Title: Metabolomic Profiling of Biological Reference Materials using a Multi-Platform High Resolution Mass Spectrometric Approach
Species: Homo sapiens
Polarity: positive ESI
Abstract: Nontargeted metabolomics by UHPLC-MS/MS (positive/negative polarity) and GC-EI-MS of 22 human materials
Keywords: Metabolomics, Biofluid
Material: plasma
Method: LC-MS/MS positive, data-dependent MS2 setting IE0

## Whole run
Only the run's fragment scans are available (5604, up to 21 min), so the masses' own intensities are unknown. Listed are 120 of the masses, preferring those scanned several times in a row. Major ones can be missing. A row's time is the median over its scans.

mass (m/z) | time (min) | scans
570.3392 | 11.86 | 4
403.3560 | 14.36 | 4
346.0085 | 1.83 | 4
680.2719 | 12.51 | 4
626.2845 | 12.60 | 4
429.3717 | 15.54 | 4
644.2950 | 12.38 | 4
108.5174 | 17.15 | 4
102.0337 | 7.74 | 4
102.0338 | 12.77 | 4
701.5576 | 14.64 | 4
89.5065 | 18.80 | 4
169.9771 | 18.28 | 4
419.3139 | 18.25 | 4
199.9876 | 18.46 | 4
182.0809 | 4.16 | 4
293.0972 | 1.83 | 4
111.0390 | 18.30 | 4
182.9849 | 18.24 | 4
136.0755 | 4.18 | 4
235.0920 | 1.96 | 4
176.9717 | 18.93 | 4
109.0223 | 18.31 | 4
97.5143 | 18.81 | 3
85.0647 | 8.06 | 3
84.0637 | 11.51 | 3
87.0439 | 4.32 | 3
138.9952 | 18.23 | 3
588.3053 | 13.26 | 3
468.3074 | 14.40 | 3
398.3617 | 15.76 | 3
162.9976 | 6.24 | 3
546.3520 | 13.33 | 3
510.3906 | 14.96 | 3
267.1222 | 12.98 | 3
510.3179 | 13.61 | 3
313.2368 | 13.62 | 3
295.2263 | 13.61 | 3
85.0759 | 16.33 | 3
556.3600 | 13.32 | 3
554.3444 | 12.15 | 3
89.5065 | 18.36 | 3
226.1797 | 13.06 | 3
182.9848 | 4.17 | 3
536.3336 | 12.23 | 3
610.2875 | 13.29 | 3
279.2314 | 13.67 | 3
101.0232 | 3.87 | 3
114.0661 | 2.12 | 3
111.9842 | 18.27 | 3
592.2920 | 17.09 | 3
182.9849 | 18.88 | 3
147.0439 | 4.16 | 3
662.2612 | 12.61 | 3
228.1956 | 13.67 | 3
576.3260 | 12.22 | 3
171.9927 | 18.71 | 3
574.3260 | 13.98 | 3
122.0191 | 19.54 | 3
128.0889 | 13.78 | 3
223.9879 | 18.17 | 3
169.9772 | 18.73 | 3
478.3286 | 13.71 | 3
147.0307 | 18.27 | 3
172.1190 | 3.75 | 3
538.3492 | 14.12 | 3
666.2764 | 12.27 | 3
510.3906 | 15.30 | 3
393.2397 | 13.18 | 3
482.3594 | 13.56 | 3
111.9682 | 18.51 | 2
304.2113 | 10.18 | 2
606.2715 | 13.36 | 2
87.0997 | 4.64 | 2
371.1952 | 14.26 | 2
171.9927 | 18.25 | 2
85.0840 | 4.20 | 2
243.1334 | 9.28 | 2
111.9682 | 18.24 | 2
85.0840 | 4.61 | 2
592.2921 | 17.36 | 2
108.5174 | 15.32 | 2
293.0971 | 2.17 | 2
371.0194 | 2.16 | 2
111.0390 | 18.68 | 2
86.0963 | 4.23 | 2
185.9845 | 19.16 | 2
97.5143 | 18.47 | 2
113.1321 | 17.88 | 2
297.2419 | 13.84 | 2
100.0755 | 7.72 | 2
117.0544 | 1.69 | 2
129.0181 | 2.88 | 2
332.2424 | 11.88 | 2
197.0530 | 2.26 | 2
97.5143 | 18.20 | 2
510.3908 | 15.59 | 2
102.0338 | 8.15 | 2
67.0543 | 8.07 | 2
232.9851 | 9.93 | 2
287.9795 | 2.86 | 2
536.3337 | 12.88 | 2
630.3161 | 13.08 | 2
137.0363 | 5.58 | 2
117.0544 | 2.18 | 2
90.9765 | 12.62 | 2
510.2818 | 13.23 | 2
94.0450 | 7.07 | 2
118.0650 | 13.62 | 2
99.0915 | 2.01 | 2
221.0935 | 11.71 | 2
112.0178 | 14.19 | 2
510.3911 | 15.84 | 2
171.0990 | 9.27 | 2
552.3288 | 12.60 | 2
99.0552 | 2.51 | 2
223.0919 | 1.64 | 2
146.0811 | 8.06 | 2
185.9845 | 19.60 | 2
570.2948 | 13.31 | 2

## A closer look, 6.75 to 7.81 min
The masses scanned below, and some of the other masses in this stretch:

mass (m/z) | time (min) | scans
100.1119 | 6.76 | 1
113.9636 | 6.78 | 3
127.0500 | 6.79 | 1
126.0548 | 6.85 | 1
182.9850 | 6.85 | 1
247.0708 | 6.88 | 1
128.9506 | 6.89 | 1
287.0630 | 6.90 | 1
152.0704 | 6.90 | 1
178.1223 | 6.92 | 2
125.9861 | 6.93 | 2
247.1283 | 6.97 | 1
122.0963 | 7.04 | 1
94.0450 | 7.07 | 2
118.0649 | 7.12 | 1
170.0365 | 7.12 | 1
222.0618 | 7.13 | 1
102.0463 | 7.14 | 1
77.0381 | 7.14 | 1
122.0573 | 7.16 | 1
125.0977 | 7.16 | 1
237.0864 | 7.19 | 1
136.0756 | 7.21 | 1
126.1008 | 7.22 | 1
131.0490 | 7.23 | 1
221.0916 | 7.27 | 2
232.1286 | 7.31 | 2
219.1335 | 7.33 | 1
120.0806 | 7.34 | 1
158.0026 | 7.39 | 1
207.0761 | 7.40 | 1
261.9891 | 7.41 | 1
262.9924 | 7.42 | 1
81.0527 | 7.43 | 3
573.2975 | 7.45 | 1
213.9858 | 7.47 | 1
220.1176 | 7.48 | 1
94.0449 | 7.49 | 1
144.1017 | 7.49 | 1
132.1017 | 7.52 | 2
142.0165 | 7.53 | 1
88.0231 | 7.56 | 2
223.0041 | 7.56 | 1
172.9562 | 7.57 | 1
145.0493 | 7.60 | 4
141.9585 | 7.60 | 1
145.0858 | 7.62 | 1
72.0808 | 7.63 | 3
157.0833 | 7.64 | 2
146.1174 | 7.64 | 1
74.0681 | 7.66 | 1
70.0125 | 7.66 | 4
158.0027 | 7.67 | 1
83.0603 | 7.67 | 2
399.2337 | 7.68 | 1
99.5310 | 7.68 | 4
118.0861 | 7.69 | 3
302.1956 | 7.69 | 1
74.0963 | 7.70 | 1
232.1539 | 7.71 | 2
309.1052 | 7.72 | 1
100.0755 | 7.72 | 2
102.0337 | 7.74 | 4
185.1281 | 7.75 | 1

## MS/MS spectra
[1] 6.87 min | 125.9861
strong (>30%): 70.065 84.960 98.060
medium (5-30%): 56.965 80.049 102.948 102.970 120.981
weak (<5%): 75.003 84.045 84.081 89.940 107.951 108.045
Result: Reads as inorganic or metal-containing ion. A better scan would help confirm this.

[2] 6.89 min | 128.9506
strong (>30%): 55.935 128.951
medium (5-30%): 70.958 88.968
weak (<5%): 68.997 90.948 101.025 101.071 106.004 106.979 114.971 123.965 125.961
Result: Reads as inorganic or metal-containing ion.

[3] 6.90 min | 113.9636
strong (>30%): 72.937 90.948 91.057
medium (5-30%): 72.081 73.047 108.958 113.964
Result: Likely iron adduct ion: FeC2H4NO+.

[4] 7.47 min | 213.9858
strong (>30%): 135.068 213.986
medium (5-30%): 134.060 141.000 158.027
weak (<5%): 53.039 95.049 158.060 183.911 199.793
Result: Likely formula C8H8BrNO ([M+H]+, ion C8H9BrNO+).
Ranked candidates for C8H8BrNO [M+H]+:
4-bromo-2,3-dihydro-1H-indol-7-ol, Oc1ccc(Br)c2c1NCC2: 0.11
4-bromo-2,3-dihydro-1H-indol-5-ol, Oc1ccc2c(c1Br)CCN2: 0.06
7-bromo-3,4-dihydro-2H-1,4-benzoxazine, Brc1ccc2c(c1)OCCN2: 0.04
not listed: 0.79
Fragment ions:
134.060 = C8H8NO+ loss of HBr
135.068 = C8H9NO+•
213.986 = precursor

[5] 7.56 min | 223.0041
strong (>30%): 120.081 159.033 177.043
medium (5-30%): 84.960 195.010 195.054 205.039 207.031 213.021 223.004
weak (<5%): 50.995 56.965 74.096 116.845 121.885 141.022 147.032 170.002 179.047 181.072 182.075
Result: Reads as metal adduct ion.

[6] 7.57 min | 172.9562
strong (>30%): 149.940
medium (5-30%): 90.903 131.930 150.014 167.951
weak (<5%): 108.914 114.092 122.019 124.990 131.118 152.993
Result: Reads as inorganic or metal-containing ion.

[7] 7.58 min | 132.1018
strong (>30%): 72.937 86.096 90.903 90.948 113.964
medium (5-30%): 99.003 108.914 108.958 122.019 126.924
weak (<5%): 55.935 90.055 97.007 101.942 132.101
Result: Likely formula C6H13NO2 ([M+H]+, ion C6H14NO2+). Much of the strong signal is not assigned to this ion.

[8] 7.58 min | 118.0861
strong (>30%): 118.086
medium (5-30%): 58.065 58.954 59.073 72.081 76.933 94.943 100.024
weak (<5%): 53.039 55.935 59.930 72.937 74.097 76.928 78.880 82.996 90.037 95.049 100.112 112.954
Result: The ion is C5H12NO2+.

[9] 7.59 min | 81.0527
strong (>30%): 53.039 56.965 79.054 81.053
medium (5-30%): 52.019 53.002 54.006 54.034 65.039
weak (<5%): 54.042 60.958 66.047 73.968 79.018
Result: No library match. Formula: undetermined.

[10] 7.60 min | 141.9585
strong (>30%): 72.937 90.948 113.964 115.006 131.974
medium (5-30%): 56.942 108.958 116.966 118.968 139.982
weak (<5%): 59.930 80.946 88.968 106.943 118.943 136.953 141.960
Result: Reads as inorganic or metal-containing ion.

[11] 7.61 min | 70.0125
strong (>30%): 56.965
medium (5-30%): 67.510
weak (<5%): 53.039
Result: Reads as inorganic or metal-containing ion. A better scan would help confirm this.

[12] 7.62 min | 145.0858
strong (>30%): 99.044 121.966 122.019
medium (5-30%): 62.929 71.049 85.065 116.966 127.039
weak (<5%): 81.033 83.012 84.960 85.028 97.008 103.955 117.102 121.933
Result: Likely formula C7H12O3 ([M+H]+, ion C7H13O3+). Much of the strong signal is not assigned to this ion.

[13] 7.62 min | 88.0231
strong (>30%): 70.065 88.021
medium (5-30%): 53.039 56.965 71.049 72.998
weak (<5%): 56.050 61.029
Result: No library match. Formula: undetermined.

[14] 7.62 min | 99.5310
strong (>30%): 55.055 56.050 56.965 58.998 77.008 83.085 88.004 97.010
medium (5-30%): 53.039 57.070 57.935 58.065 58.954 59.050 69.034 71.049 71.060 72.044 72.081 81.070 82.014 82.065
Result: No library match. Formula: undetermined.

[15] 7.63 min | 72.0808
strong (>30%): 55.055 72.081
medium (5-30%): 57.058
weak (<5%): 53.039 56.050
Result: Likely formula C4H9N ([M+H]+, ion C4H10N+).
Ranked candidates:
Pyrrolidine, C1CCNC1 as [M+H]+: 0.19
1-amino-2-methylpropan-2-ol, CC(C)(O)CN as [M+H-H2O]+: 0.05
not listed: 0.76
Fragment ions:
55.055 = C4H7+ loss of NH3
72.081 = precursor

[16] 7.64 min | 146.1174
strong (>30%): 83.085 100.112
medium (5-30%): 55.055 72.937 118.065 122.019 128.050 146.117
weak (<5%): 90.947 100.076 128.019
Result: The ion is C7H16NO2+. Likely class: Carboxylic acids and derivatives.
Fragment ions:
55.055 = C4H7+ loss of C3H9NO2
83.085 = C6H11+ loss of CH5NO2
100.112 = C6H14N+ loss of CH2O2
146.117 = precursor

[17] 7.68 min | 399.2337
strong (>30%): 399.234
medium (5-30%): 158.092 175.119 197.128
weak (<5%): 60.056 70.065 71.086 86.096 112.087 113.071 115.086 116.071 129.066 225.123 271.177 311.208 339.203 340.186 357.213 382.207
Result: Likely formula C17H30N6O5 ([M+H]+, ion C17H31N6O5+). Likely class: Polypeptides.
Ranked candidates for C17H30N6O5 [M+H]+:
CC(C)CC(NC(=O)C1CCC(=O)N1)C(=O)NC(CCCN=C(N)N)C(=O)O: 0.45
Pyroglutamylisoleucylarginine, CCC(C)C(NC(=O)C1CCC(=O)N1)C(=O)NC(CCCN=C(N)N)C(=O)O: 0.12
not listed: 0.43
Fragment ions:
70.065 = C4H8N+
86.096 = C5H12N+
112.087 = C5H10N3+
113.071 = C5H9N2O+
115.086 = C5H11N2O+
116.071 = C5H10NO2+
158.092 = C6H12N3O2+
175.119 = C6H15N4O2+
197.128 = C10H17N2O2+
225.123 = C11H17N2O3+
271.177 = C12H23N4O3+
311.208 = C15H27N4O3+ loss of C2H4N2O2
339.203 = C16H27N4O4+ loss of CH4N2O
357.213 = C16H29N4O5+ loss of CH2N2
382.207 = C17H28N5O5+ loss of NH3
399.234 = precursor

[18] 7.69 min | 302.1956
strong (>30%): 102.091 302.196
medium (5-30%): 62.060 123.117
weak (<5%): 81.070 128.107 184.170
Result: [M+H]+ of C15H27NO5; best candidate, uncertain: CC1(C)CC(OC(=O)CCC(=O)O)CC(C)(C)N1CCO.
Ranked candidates for C15H27NO5 [M+H]+:
CC1(C)CC(OC(=O)CCC(=O)O)CC(C)(C)N1CCO: 0.65
CC1(C)CC(O)CC(C)(C)N1CCOC(=O)CCC(=O)O: 0.05
CCON1C(C)(C)CC(OC(=O)CCC(=O)O)CC1(C)C: 0.04
CC(O)N1C(C)(C)CC(OC(=O)CCC(=O)O)CC1(C)C: 0.03
not listed: 0.23
Fragment ions:
62.060 = C2H8NO+
102.091 = C5H12NO+
123.117 = C9H15+
302.196 = precursor

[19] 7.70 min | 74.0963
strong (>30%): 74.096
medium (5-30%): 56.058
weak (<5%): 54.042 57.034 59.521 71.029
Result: The ion is C4H12N+.

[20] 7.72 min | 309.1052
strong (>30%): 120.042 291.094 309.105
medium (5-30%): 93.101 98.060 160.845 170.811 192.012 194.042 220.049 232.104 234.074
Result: Tentative composition C12H18N2NaO6+.
Fragment ions:
98.060 = C5H8NO+
120.042 = C5H7NNaO+
194.042 = C7H9NNaO4+
234.074 = C10H13NNaO4+ loss of C2H5NO2
291.094 = C12H16N2NaO5+ loss of H2O
309.105 = precursor

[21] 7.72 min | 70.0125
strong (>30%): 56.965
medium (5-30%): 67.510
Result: Reads as inorganic or metal-containing ion. A better scan would help confirm this.

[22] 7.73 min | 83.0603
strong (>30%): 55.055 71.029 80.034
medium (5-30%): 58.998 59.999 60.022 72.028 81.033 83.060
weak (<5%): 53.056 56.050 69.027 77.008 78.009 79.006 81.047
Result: Likely formula C4H6N2 ([M+H]+, ion C4H7N2+). Much of the strong signal is not assigned to this ion.

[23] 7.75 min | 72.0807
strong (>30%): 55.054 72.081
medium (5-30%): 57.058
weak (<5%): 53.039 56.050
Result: The ion is C4H10N+.
Fragment ions:
55.054 = C4H7+ loss of NH3
72.081 = precursor

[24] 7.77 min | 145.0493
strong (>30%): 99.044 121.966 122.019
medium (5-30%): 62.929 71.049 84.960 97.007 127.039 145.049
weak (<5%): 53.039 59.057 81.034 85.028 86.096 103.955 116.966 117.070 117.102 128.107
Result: The ion is C6H9O4+. Much of the strong signal is not assigned to this ion.

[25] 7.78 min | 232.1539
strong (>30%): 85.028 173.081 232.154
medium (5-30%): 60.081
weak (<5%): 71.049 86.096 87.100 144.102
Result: Lipid CAR 4:0 (C11H22NO4, [M]+), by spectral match. Compound class: acylcarnitine.
Fragment ions:
60.081 = C3H10N+
71.049 = C4H7O+
85.028 = C4H5O2+
144.102 = C7H14NO2+ loss of C4H8O2
173.081 = C8H13O4+ loss of C3H9N
232.154 = precursor

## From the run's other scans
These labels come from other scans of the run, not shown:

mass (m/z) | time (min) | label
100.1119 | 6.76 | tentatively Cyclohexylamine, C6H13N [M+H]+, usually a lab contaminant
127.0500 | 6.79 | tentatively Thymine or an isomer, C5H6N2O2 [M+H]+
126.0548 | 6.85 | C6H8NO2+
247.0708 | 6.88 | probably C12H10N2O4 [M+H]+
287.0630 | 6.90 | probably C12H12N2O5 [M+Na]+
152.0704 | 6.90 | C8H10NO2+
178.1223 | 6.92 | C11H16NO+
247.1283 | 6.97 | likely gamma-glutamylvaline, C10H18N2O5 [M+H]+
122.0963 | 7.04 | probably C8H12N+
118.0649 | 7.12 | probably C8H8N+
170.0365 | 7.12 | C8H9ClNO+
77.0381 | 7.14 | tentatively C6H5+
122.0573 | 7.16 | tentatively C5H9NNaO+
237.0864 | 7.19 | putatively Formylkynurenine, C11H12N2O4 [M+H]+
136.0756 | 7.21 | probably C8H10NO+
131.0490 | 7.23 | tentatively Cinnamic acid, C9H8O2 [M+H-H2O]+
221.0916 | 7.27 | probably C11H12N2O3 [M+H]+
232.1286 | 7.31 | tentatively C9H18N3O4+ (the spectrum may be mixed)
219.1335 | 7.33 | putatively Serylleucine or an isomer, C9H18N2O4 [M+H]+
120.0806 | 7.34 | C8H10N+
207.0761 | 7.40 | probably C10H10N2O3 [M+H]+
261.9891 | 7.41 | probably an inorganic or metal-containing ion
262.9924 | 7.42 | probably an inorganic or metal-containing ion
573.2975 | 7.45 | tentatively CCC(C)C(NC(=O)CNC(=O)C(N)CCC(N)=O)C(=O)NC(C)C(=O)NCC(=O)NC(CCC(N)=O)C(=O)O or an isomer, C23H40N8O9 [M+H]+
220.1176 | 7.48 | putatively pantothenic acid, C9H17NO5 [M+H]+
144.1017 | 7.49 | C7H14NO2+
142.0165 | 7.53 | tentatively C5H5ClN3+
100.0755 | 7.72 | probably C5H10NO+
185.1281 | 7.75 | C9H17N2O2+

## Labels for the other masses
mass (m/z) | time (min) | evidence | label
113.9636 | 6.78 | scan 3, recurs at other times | probably an iron adduct ion (perhaps background, or a peak's tail)
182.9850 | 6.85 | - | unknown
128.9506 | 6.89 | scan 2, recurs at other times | probably an inorganic or metal-containing ion (perhaps background, or a peak's tail)
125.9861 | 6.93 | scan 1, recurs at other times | probably an inorganic or metal-containing ion (perhaps background, or a peak's tail)
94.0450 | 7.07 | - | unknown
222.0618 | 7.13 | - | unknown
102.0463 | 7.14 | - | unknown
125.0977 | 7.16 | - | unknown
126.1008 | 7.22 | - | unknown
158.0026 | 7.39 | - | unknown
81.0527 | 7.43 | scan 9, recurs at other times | unknown (perhaps background, or a peak's tail)
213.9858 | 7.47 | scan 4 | probably C8H8BrNO [M+H]+
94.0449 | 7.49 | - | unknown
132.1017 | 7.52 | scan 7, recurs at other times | probably C6H13NO2 [M+H]+ (the spectrum may be mixed) (perhaps background, or a peak's tail)
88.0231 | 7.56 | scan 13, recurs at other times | unknown (perhaps background, or a peak's tail)
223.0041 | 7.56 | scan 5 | probably a metal adduct ion
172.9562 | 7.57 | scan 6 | probably an inorganic or metal-containing ion
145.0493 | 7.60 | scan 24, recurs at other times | probably C6H9O4+ (the spectrum may be mixed) (perhaps background, or a peak's tail)
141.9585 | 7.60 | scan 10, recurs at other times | probably an inorganic or metal-containing ion (perhaps background, or a peak's tail)
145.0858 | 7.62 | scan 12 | probably C7H12O3 [M+H]+ (the spectrum may be mixed)
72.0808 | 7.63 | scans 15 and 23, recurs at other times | probably C4H9N [M+H]+ (perhaps background, or a peak's tail)
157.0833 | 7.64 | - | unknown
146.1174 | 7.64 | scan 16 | C7H16NO2+
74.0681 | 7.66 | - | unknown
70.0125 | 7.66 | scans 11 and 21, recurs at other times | probably an inorganic or metal-containing ion (perhaps background, or a peak's tail)
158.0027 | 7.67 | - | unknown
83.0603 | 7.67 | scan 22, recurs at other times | probably C4H6N2 [M+H]+ (the spectrum may be mixed) (perhaps background, or a peak's tail)
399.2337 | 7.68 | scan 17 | probably C17H30N6O5 [M+H]+
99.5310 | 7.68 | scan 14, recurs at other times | unknown (perhaps background, or a peak's tail)
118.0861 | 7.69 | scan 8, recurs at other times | probably C5H12NO2+ (perhaps background, or a peak's tail)
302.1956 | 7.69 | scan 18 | tentatively CC1(C)CC(OC(=O)CCC(=O)O)CC(C)(C)N1CCO, C15H27NO5 [M+H]+, usually a lab contaminant
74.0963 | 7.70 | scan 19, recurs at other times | probably C4H12N+ (perhaps background, or a peak's tail)
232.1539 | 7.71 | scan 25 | putatively CAR 4:0, C11H22NO4 [M]+
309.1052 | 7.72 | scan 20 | tentatively C12H18N2NaO6+
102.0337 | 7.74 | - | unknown